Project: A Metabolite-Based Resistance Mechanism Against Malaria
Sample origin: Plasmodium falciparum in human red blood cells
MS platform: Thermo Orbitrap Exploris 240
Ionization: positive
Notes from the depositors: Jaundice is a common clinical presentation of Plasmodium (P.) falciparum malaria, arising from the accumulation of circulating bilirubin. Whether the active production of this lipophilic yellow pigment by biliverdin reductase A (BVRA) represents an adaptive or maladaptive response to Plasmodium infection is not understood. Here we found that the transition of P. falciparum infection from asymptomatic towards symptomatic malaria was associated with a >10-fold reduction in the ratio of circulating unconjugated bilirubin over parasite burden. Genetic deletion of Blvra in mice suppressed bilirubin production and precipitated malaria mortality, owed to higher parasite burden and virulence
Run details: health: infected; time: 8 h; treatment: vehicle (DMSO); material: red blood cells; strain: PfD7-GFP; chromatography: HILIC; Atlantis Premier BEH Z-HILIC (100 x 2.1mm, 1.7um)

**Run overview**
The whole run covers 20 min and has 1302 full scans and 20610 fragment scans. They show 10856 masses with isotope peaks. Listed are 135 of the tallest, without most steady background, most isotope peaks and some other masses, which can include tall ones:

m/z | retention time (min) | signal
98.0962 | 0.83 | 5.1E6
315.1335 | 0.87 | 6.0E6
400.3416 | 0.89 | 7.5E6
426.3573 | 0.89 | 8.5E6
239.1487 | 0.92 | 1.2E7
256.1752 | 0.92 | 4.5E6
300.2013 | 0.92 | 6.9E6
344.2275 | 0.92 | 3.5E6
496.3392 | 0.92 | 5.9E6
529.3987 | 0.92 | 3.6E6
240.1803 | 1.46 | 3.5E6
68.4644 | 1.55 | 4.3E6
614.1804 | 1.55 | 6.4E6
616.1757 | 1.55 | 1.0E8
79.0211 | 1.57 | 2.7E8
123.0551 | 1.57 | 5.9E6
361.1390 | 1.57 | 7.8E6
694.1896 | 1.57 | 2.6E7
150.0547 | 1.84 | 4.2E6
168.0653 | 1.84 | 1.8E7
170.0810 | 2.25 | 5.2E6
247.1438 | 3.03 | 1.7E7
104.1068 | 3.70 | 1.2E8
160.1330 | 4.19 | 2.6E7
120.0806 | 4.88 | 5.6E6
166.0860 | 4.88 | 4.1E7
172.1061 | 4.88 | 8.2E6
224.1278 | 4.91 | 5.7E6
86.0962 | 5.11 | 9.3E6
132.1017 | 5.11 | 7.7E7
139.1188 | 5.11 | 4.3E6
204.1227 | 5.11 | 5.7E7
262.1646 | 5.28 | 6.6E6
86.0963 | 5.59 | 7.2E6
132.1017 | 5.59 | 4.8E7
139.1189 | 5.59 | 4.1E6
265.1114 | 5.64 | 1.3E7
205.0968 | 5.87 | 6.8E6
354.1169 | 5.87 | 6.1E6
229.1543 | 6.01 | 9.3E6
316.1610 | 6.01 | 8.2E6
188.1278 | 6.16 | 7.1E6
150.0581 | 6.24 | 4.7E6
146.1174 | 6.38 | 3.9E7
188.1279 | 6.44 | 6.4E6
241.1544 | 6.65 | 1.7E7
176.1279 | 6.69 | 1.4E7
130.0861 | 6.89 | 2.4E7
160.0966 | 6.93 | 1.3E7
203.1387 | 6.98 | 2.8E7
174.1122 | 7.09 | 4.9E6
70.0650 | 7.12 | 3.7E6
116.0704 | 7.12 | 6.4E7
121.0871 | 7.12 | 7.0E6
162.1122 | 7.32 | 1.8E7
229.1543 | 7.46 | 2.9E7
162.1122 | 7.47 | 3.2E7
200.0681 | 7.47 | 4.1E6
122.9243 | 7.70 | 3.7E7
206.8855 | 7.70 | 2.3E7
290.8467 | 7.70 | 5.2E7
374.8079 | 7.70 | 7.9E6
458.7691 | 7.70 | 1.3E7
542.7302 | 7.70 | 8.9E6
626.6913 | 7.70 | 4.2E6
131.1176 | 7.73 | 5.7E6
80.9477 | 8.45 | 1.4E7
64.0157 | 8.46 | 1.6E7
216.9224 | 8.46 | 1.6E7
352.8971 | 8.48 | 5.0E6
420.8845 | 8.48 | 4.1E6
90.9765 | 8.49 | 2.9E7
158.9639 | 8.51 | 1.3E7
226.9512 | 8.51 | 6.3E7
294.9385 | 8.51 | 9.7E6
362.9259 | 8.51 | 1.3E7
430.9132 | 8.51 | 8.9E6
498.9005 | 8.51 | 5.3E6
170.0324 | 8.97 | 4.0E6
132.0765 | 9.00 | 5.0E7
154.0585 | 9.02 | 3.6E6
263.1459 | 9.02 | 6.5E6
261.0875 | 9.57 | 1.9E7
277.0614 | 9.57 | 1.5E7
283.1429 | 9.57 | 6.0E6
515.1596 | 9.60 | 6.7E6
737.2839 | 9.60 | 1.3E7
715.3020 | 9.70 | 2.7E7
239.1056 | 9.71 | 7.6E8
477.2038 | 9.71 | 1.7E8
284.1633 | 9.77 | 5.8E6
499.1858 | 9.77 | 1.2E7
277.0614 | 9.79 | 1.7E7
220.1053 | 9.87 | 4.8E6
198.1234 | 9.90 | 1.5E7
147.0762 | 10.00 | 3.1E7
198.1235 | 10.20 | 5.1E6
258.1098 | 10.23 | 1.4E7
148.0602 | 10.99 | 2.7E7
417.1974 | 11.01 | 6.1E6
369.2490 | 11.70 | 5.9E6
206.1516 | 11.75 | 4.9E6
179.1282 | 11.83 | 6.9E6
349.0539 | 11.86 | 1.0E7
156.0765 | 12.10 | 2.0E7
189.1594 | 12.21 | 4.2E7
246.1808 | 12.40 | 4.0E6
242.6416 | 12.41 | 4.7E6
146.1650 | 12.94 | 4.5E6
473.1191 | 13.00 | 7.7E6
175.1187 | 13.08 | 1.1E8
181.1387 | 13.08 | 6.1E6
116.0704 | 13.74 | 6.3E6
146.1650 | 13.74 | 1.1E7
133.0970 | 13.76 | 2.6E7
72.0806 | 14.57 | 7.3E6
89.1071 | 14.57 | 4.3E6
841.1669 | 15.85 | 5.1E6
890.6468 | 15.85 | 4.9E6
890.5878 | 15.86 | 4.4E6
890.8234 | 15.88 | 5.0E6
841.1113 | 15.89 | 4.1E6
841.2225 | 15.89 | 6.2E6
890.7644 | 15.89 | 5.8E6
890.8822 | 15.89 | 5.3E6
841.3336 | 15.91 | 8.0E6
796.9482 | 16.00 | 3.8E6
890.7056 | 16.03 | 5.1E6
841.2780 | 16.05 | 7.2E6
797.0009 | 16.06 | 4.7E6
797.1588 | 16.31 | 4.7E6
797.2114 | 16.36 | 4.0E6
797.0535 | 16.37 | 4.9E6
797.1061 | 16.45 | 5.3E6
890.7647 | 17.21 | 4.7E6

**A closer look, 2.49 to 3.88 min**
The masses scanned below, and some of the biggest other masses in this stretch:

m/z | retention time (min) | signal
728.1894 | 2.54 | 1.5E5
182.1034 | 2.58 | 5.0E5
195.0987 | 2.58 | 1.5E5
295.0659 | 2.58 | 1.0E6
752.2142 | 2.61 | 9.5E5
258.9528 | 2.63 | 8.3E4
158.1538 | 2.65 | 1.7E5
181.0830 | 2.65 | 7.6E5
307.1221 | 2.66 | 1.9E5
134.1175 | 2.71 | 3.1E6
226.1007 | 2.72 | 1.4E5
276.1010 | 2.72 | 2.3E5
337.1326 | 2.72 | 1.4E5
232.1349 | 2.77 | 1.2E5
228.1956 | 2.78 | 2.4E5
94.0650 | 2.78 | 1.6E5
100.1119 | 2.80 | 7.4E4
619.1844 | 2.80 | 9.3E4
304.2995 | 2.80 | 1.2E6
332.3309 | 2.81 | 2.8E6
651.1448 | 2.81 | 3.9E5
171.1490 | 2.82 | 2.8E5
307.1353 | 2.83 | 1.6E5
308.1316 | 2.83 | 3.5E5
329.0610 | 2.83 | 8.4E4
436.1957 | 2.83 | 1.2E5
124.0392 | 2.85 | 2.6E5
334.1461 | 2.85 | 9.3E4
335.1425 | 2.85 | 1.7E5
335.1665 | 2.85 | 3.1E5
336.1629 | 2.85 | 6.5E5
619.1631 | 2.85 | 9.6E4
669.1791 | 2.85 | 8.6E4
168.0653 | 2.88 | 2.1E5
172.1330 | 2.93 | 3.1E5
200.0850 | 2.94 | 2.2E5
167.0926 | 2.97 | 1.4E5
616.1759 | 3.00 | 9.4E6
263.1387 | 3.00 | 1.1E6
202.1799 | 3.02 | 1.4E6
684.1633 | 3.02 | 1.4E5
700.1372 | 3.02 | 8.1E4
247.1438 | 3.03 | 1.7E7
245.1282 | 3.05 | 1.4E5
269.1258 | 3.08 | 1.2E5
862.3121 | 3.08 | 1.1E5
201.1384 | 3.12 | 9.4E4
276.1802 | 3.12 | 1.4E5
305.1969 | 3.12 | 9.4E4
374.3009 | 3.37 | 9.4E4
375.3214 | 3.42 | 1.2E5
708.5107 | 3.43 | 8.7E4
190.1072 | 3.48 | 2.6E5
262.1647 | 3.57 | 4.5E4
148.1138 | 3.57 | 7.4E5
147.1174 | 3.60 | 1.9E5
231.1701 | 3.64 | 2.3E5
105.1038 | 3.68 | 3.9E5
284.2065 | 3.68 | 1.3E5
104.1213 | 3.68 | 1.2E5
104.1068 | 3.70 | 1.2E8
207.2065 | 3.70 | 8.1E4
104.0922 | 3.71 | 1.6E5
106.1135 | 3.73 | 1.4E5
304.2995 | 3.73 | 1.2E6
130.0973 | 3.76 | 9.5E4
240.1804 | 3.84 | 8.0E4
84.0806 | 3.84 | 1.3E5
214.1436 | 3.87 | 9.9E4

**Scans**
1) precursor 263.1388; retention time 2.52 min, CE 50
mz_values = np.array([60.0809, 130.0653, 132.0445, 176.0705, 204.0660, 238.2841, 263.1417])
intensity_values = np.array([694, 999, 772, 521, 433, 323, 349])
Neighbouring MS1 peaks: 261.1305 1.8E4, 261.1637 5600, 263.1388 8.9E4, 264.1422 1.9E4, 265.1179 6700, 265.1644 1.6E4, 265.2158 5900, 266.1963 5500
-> Tentative composition C14H19N2O3+.
Assigned peaks: 263.1417 = C14H19N2O3+ (precursor); 204.0660 = C11H10NO3+; 176.0705 = C10H10NO2+; 132.0445 = C8H6NO+; 130.0653 = C9H8N+; 60.0809 = C3H10N+

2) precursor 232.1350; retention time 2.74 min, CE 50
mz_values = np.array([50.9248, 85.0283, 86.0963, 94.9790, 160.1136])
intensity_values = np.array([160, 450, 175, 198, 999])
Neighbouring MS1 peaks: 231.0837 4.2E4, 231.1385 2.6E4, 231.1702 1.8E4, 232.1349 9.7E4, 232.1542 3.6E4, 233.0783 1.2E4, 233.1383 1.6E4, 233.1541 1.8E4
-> Fragments with one fitting formula: 86.0963 C5H12N+, 85.0283 C4H5O2+. No confident formula. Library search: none.

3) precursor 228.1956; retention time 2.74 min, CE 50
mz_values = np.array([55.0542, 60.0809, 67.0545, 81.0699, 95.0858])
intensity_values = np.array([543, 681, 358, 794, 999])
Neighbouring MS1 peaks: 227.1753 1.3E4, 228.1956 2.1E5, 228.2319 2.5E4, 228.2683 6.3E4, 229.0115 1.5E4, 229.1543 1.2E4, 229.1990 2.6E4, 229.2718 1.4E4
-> The ion is C13H26NO2+.
Assigned peaks: 95.0858 = C7H11+; 81.0699 = C6H9+; 67.0545 = C5H7+; 60.0809 = C3H10N+; 55.0542 = C4H7+

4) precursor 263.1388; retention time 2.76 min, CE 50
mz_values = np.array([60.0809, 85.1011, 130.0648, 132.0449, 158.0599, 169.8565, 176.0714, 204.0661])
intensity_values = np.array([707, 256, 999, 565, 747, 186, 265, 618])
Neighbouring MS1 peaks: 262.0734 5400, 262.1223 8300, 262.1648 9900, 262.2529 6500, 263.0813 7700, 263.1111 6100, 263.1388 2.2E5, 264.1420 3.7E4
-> The ion is C14H19N2O3+.
Assigned peaks: 204.0661 = C11H10NO3+; 176.0714 = C10H10NO2+; 158.0599 = C10H8NO+; 132.0449 = C8H6NO+; 130.0648 = C9H8N+; 85.1011 = C6H13+; 60.0809 = C3H10N+

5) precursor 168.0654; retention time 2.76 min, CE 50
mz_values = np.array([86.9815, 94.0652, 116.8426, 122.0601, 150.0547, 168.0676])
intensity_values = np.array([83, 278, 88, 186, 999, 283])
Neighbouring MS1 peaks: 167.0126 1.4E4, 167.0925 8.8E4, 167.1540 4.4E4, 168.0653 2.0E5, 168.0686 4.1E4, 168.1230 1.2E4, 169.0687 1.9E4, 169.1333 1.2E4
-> C8H10NO3+; most likely C8H9NO3 as [M+H]+. No structure assigned. Class: Pyridines and derivatives.
Assigned peaks: 150.0547 = C8H8NO2+; 122.0601 = C7H8NO+; 94.0652 = C6H8N+
Possible structures for C8H9NO3 [M+H]+ (probability): Pyridoxal, Cc1ncc(CO)c(C=O)c1O: 0.15; other: 0.85

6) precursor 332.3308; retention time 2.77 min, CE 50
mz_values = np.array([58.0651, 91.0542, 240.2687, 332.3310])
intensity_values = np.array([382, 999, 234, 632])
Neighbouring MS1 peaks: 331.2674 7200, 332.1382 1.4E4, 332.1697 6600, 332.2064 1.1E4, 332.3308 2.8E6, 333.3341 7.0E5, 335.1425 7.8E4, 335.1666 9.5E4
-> Benzyl-dimethyl-tetradecylammonium, CCCCCCCCCCCCCC[N+](C)(C)Cc1ccccc1 or a close isomer (C23H42N, [M]+).
Assigned peaks: 332.3310 = C23H42N+ (precursor); 240.2687 = C16H34N+; 91.0542 = C7H7+; 58.0651 = C3H8N+

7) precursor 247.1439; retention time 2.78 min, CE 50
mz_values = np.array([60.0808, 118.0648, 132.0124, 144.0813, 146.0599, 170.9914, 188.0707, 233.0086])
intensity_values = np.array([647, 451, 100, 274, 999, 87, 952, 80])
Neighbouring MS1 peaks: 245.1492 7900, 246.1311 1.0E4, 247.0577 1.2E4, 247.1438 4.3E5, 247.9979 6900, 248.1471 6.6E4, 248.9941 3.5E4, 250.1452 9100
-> Level 2: Hypaphorine | C14H18N2O2 | [M+H]+ | C[N+](C)(C)C(Cc1c[nH]c2ccccc12)C(=O)[O-].
Assigned peaks: 188.0707 = C11H10NO2+; 146.0599 = C9H8NO+; 144.0813 = C10H10N+; 118.0648 = C8H8N+; 60.0808 = C3H10N+ protonated trimethylamine

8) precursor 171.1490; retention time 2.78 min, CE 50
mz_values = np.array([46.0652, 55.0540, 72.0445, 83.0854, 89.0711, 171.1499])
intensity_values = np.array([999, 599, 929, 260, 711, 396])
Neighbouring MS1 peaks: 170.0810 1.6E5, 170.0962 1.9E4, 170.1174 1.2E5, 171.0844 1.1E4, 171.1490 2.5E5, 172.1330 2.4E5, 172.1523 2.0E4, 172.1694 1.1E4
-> C9H18N2O, seen as [M+H]+; assigned to 3-Cyclohexyl-1,1-dimethylurea, CN(C)C(=O)NC1CCCCC1.
Assigned peaks: 171.1499 = C9H19N2O+ (precursor); 89.0711 = C3H9N2O+; 83.0854 = C6H11+; 72.0445 = C3H6NO+; 55.0540 = C4H7+; 46.0652 = C2H8N+
Possible structures for C9H18N2O [M+H]+ (probability): 3-Cyclohexyl-1,1-dimethylurea, CN(C)C(=O)NC1CCCCC1: 0.92; other: 0.08

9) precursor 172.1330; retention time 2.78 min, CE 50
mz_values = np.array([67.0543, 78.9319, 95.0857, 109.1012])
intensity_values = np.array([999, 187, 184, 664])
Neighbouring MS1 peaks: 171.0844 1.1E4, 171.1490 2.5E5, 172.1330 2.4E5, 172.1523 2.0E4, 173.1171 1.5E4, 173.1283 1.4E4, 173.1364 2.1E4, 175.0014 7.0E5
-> The ion is C9H18NO2+.
Assigned peaks: 109.1012 = C8H13+; 95.0857 = C7H11+; 67.0543 = C5H7+

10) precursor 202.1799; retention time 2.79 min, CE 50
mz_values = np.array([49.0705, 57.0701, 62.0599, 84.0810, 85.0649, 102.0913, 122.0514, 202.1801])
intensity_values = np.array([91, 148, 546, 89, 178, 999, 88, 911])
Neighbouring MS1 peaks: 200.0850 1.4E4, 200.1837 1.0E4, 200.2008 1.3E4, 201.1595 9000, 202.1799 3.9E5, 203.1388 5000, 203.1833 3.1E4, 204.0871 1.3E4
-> Level 2: 4-Hydroxy-1-(2-hydroxyethyl)-2,2,6,6-tetramethylpiperidine | C11H23NO2 | [M+H]+ | CC1(C)CC(O)CC(C)(C)N1CCO.
Assigned peaks: 202.1801 = C11H24NO2+ (precursor); 102.0913 = C5H12NO+; 85.0649 = C5H9O+; 84.0810 = C5H10N+ tetrahydropyridinium (piperidine type); 62.0599 = C2H8NO+; 57.0701 = C4H9+

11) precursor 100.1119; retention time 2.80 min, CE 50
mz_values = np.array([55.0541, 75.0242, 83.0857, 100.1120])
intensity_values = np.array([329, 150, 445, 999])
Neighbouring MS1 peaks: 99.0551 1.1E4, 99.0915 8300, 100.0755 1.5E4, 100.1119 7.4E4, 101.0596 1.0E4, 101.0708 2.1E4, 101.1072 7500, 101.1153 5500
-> The ion is C6H14N+.
Assigned peaks: 100.1120 = C6H14N+ (precursor); 83.0857 = C6H11+; 55.0541 = C4H7+

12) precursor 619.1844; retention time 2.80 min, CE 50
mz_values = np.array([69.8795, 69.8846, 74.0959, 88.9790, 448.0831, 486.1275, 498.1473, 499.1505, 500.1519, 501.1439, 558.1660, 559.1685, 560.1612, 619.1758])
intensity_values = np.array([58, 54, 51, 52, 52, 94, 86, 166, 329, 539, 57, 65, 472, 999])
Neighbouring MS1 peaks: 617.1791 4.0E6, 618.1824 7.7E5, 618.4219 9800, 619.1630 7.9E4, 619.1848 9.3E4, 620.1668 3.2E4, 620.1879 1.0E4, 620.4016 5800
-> Candidate ion formulas, none certain: C20H36N4O16P+, score 0.46. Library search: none.

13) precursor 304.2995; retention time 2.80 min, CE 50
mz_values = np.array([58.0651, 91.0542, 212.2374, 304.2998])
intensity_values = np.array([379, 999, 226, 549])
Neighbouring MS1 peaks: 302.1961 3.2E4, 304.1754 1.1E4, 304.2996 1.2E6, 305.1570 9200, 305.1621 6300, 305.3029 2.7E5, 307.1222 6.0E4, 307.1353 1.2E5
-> The ion is C21H38N+. Class: Benzene and substituted derivatives.
Assigned peaks: 304.2998 = C21H38N+ (precursor); 212.2374 = C14H30N+; 91.0542 = C7H7+; 58.0651 = C3H8N+

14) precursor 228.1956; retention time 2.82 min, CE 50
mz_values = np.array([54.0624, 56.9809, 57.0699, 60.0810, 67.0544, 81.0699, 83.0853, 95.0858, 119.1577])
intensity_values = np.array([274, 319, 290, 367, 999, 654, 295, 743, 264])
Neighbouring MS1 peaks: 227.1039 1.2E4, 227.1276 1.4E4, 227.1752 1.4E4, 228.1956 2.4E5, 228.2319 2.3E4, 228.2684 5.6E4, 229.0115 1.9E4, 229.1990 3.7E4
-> The ion is C13H26NO2+.
Assigned peaks: 95.0858 = C7H11+; 83.0853 = C6H11+; 81.0699 = C6H9+; 67.0544 = C5H7+; 60.0810 = C3H10N+; 57.0699 = C4H9+

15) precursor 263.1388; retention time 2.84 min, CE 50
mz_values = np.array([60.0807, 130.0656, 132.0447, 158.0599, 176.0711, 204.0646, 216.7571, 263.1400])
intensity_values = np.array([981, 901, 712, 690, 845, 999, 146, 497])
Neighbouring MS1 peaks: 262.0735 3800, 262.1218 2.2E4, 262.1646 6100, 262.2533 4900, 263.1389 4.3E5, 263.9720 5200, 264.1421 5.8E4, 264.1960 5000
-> The ion is C14H19N2O3+.
Assigned peaks: 263.1400 = C14H19N2O3+ (precursor); 204.0646 = C11H10NO3+; 176.0711 = C10H10NO2+; 158.0599 = C10H8NO+; 132.0447 = C8H6NO+; 130.0656 = C9H8N+; 60.0807 = C3H10N+

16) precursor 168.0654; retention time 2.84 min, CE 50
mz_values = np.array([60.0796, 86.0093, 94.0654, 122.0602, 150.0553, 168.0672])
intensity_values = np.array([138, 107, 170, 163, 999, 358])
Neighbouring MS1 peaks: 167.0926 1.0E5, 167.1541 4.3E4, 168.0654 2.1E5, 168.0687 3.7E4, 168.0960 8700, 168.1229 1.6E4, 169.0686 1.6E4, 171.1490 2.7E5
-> C8H10NO3+; most likely C8H9NO3 as [M+H]+. No structure assigned.
Assigned peaks: 168.0672 = C8H10NO3+ (precursor); 150.0553 = C8H8NO2+; 122.0602 = C7H8NO+; 94.0654 = C6H8N+
Possible structures for C8H9NO3 [M+H]+ (probability): 2-Amino-3-methoxybenzoic acid, COc1cccc(C(=O)O)c1N: 0.30; Pyridoxal, Cc1ncc(CO)c(C=O)c1O: 0.04; other: 0.66

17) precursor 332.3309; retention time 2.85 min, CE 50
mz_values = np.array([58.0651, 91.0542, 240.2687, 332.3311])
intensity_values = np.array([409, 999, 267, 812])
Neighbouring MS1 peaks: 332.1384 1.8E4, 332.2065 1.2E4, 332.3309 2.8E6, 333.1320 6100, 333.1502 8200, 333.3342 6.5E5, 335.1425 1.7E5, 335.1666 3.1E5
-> The ion is C23H42N+. Class: Benzene and substituted derivatives.
Assigned peaks: 332.3311 = C23H42N+ (precursor); 240.2687 = C16H34N+; 91.0542 = C7H7+; 58.0651 = C3H8N+

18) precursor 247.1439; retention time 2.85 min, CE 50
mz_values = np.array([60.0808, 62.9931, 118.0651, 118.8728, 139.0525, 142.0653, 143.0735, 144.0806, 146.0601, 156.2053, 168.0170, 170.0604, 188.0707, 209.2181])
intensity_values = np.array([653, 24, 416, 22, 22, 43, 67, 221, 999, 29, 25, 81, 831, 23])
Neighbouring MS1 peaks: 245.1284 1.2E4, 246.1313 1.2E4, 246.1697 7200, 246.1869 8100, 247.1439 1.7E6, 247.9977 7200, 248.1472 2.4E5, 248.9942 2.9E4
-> Putatively Hypaphorine (C14H18N2O2, [M+H]+): C[N+](C)(C)C(Cc1c[nH]c2ccccc12)C(=O)[O-].
Assigned peaks: 188.0707 = C11H10NO2+; 170.0604 = C11H8NO+; 146.0601 = C9H8NO+; 144.0806 = C10H10N+; 142.0653 = C10H8N+; 118.0651 = C8H8N+; 60.0808 = C3H10N+ protonated trimethylamine

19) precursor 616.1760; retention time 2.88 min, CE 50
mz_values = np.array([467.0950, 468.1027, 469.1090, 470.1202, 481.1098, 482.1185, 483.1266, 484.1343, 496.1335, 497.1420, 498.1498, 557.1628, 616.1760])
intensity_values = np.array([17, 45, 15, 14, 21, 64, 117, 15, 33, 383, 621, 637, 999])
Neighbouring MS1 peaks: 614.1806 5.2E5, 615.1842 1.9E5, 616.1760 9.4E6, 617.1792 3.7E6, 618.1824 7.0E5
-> Candidate ion formulas, none certain: C24H36NNaO14P+, score 0.32. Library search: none.

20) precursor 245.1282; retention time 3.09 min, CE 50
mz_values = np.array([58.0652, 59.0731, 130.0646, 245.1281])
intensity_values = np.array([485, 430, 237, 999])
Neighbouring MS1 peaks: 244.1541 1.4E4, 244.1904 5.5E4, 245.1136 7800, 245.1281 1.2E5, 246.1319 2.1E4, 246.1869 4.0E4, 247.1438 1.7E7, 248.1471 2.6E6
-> The ion is C14H17N2O2+.
Assigned peaks: 245.1281 = C14H17N2O2+ (precursor); 130.0646 = C9H8N+; 58.0652 = C3H8N+

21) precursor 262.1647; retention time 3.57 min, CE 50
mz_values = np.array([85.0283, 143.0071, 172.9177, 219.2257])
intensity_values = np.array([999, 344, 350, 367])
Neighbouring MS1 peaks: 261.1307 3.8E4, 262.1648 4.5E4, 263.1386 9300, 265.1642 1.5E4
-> Tentative composition C12H24NO5+. A better scan would help confirm this. Some main peaks are unassigned, so the spectrum may be mixed.

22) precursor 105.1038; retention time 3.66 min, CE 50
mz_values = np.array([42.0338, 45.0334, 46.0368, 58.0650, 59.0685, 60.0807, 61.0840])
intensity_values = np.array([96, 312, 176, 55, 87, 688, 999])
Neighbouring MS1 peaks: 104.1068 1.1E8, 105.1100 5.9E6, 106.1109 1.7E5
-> Fragments with one fitting formula: 60.0807 C3H10N+, 58.0650 C3H8N+, 45.0334 C2H5O+. No confident formula. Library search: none. The spectrum may be mixed.

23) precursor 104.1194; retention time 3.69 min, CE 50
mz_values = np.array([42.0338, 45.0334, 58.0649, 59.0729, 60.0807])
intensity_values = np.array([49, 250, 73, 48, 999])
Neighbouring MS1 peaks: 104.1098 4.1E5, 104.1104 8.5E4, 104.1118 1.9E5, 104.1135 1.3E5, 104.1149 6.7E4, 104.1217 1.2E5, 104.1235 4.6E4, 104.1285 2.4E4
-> Fragments with one fitting formula: 60.0807 C3H10N+, 58.0649 C3H8N+. No confident formula. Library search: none. The spectrum may be mixed.

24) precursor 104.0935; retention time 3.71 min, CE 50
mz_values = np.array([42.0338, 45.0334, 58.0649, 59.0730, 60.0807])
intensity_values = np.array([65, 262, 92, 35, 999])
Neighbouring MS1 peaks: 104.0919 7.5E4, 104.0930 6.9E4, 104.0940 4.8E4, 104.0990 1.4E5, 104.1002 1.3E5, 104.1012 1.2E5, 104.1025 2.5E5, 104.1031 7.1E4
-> Fragments with one fitting formula: 60.0807 C3H10N+, 58.0649 C3H8N+, 45.0334 C2H5O+. No confident formula. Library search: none. The spectrum may be mixed.

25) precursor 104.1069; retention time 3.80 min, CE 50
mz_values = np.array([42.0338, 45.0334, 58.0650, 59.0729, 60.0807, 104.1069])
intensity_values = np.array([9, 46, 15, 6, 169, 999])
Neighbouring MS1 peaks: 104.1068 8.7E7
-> C5H14NO, seen as [M]+; assigned to Choline, C[N+](C)(C)CCO. Class: Organonitrogen compounds.
Assigned peaks: 104.1069 = C5H14NO+ (precursor); 60.0807 = C3H10N+ protonated trimethylamine; 58.0650 = C3H8N+ dimethyliminium; 45.0334 = C2H5O+; 42.0338 = C2H4N+
Possible structures for C5H14NO [M]+ (probability): Choline, C[N+](C)(C)CCO: 0.95; other: 0.05

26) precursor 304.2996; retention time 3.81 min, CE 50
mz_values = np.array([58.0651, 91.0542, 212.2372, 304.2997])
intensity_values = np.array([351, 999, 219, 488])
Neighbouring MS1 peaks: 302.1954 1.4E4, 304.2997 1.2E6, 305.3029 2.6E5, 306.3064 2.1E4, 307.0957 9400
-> Benzododecinium, CCCCCCCCCCCC[N+](C)(C)Cc1ccccc1 or a close isomer (C21H38N, [M]+).
Assigned peaks: 304.2997 = C21H38N+ (precursor); 212.2372 = C14H30N+; 91.0542 = C7H7+; 58.0651 = C3H8N+

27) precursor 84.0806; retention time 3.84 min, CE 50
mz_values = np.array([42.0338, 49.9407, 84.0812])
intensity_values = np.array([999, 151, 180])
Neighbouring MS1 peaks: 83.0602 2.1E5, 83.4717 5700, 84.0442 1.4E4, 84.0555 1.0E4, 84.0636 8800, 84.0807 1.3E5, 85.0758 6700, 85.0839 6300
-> The ion is C5H10N+.
Assigned peaks: 84.0812 = C5H10N+ (precursor); 42.0338 = C2H4N+

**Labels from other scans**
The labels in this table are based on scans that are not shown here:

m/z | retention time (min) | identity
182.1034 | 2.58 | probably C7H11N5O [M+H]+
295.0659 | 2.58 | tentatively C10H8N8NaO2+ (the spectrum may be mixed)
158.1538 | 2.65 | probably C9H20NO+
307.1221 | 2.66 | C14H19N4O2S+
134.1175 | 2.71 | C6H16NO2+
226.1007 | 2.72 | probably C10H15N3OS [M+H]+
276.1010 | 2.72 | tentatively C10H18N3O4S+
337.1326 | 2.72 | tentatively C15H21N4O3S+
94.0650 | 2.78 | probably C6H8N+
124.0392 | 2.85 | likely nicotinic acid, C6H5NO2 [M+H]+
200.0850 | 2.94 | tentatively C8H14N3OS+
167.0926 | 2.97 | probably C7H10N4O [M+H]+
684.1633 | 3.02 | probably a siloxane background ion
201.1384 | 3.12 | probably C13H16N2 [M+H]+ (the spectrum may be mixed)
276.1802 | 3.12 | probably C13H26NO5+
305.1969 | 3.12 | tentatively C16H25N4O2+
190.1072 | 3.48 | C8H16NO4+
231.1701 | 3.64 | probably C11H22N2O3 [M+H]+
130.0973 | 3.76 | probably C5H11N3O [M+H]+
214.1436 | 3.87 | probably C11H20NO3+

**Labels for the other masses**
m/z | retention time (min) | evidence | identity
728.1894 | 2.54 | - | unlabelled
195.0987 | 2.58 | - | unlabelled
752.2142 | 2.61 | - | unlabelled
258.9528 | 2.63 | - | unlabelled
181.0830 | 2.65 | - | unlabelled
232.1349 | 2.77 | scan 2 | unlabelled
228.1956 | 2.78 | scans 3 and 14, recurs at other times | C13H26NO2+ (perhaps background, or a peak's tail)
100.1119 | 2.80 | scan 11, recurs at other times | C6H14N+ (perhaps background, or a peak's tail)
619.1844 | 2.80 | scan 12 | unlabelled
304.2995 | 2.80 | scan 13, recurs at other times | C21H38N+ (perhaps background, or a peak's tail)
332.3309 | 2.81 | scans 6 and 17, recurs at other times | Benzyl-dimethyl-tetradecylammonium or an isomer, C23H42N [M]+, usually a lab contaminant (perhaps background, or a peak's tail)
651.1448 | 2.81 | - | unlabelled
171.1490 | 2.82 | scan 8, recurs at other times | 3-Cyclohexyl-1,1-dimethylurea, C9H18N2O [M+H]+ (perhaps background, or a peak's tail)
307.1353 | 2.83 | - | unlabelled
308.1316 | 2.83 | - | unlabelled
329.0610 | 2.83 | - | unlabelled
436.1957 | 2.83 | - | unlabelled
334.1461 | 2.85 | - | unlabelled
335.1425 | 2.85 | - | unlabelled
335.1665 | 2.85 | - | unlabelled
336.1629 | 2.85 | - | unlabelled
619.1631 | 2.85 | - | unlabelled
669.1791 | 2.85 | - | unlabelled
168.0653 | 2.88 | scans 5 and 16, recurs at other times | probably C8H9NO3 [M+H]+ (perhaps background, or a peak's tail)
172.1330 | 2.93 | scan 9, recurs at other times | C9H18NO2+ (perhaps background, or a peak's tail)
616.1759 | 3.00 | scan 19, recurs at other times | unlabelled (perhaps background, or a peak's tail)
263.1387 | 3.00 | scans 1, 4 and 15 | tentatively C14H19N2O3+
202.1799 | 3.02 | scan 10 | putatively 4-Hydroxy-1-(2-hydroxyethyl)-2,2,6,6-tetramethylpiperidine, C11H23NO2 [M+H]+, usually a lab contaminant
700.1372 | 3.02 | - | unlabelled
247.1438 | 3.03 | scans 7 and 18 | putatively Hypaphorine, C14H18N2O2 [M+H]+
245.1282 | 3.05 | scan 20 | C14H17N2O2+
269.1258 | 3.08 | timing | probably [M+Na]+ of the molecule that gives 247.1438 (putatively Hypaphorine)
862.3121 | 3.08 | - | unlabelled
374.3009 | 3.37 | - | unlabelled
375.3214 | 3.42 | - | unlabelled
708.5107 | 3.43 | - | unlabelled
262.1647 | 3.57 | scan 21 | tentatively C12H24NO5+ (the spectrum may be mixed)
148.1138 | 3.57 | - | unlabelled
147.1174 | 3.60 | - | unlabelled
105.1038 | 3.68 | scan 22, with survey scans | probably an isotope peak of 104.1068
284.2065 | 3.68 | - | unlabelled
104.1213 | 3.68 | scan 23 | unlabelled
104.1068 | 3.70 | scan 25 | Choline, C5H14NO [M]+
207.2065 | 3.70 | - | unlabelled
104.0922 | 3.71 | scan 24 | unlabelled
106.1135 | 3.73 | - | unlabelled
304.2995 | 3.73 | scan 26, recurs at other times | Benzododecinium or an isomer, C21H38N [M]+, usually a lab contaminant (perhaps background, or a peak's tail)
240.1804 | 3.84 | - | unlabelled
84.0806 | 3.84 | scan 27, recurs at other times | C5H10N+ (perhaps background, or a peak's tail)

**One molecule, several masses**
- At 3.03 min, 2 masses probably come from one molecule, putatively Hypaphorine (C14H18N2O2): 247.1438 [M+H]+ and 269.1258 [M+Na]+.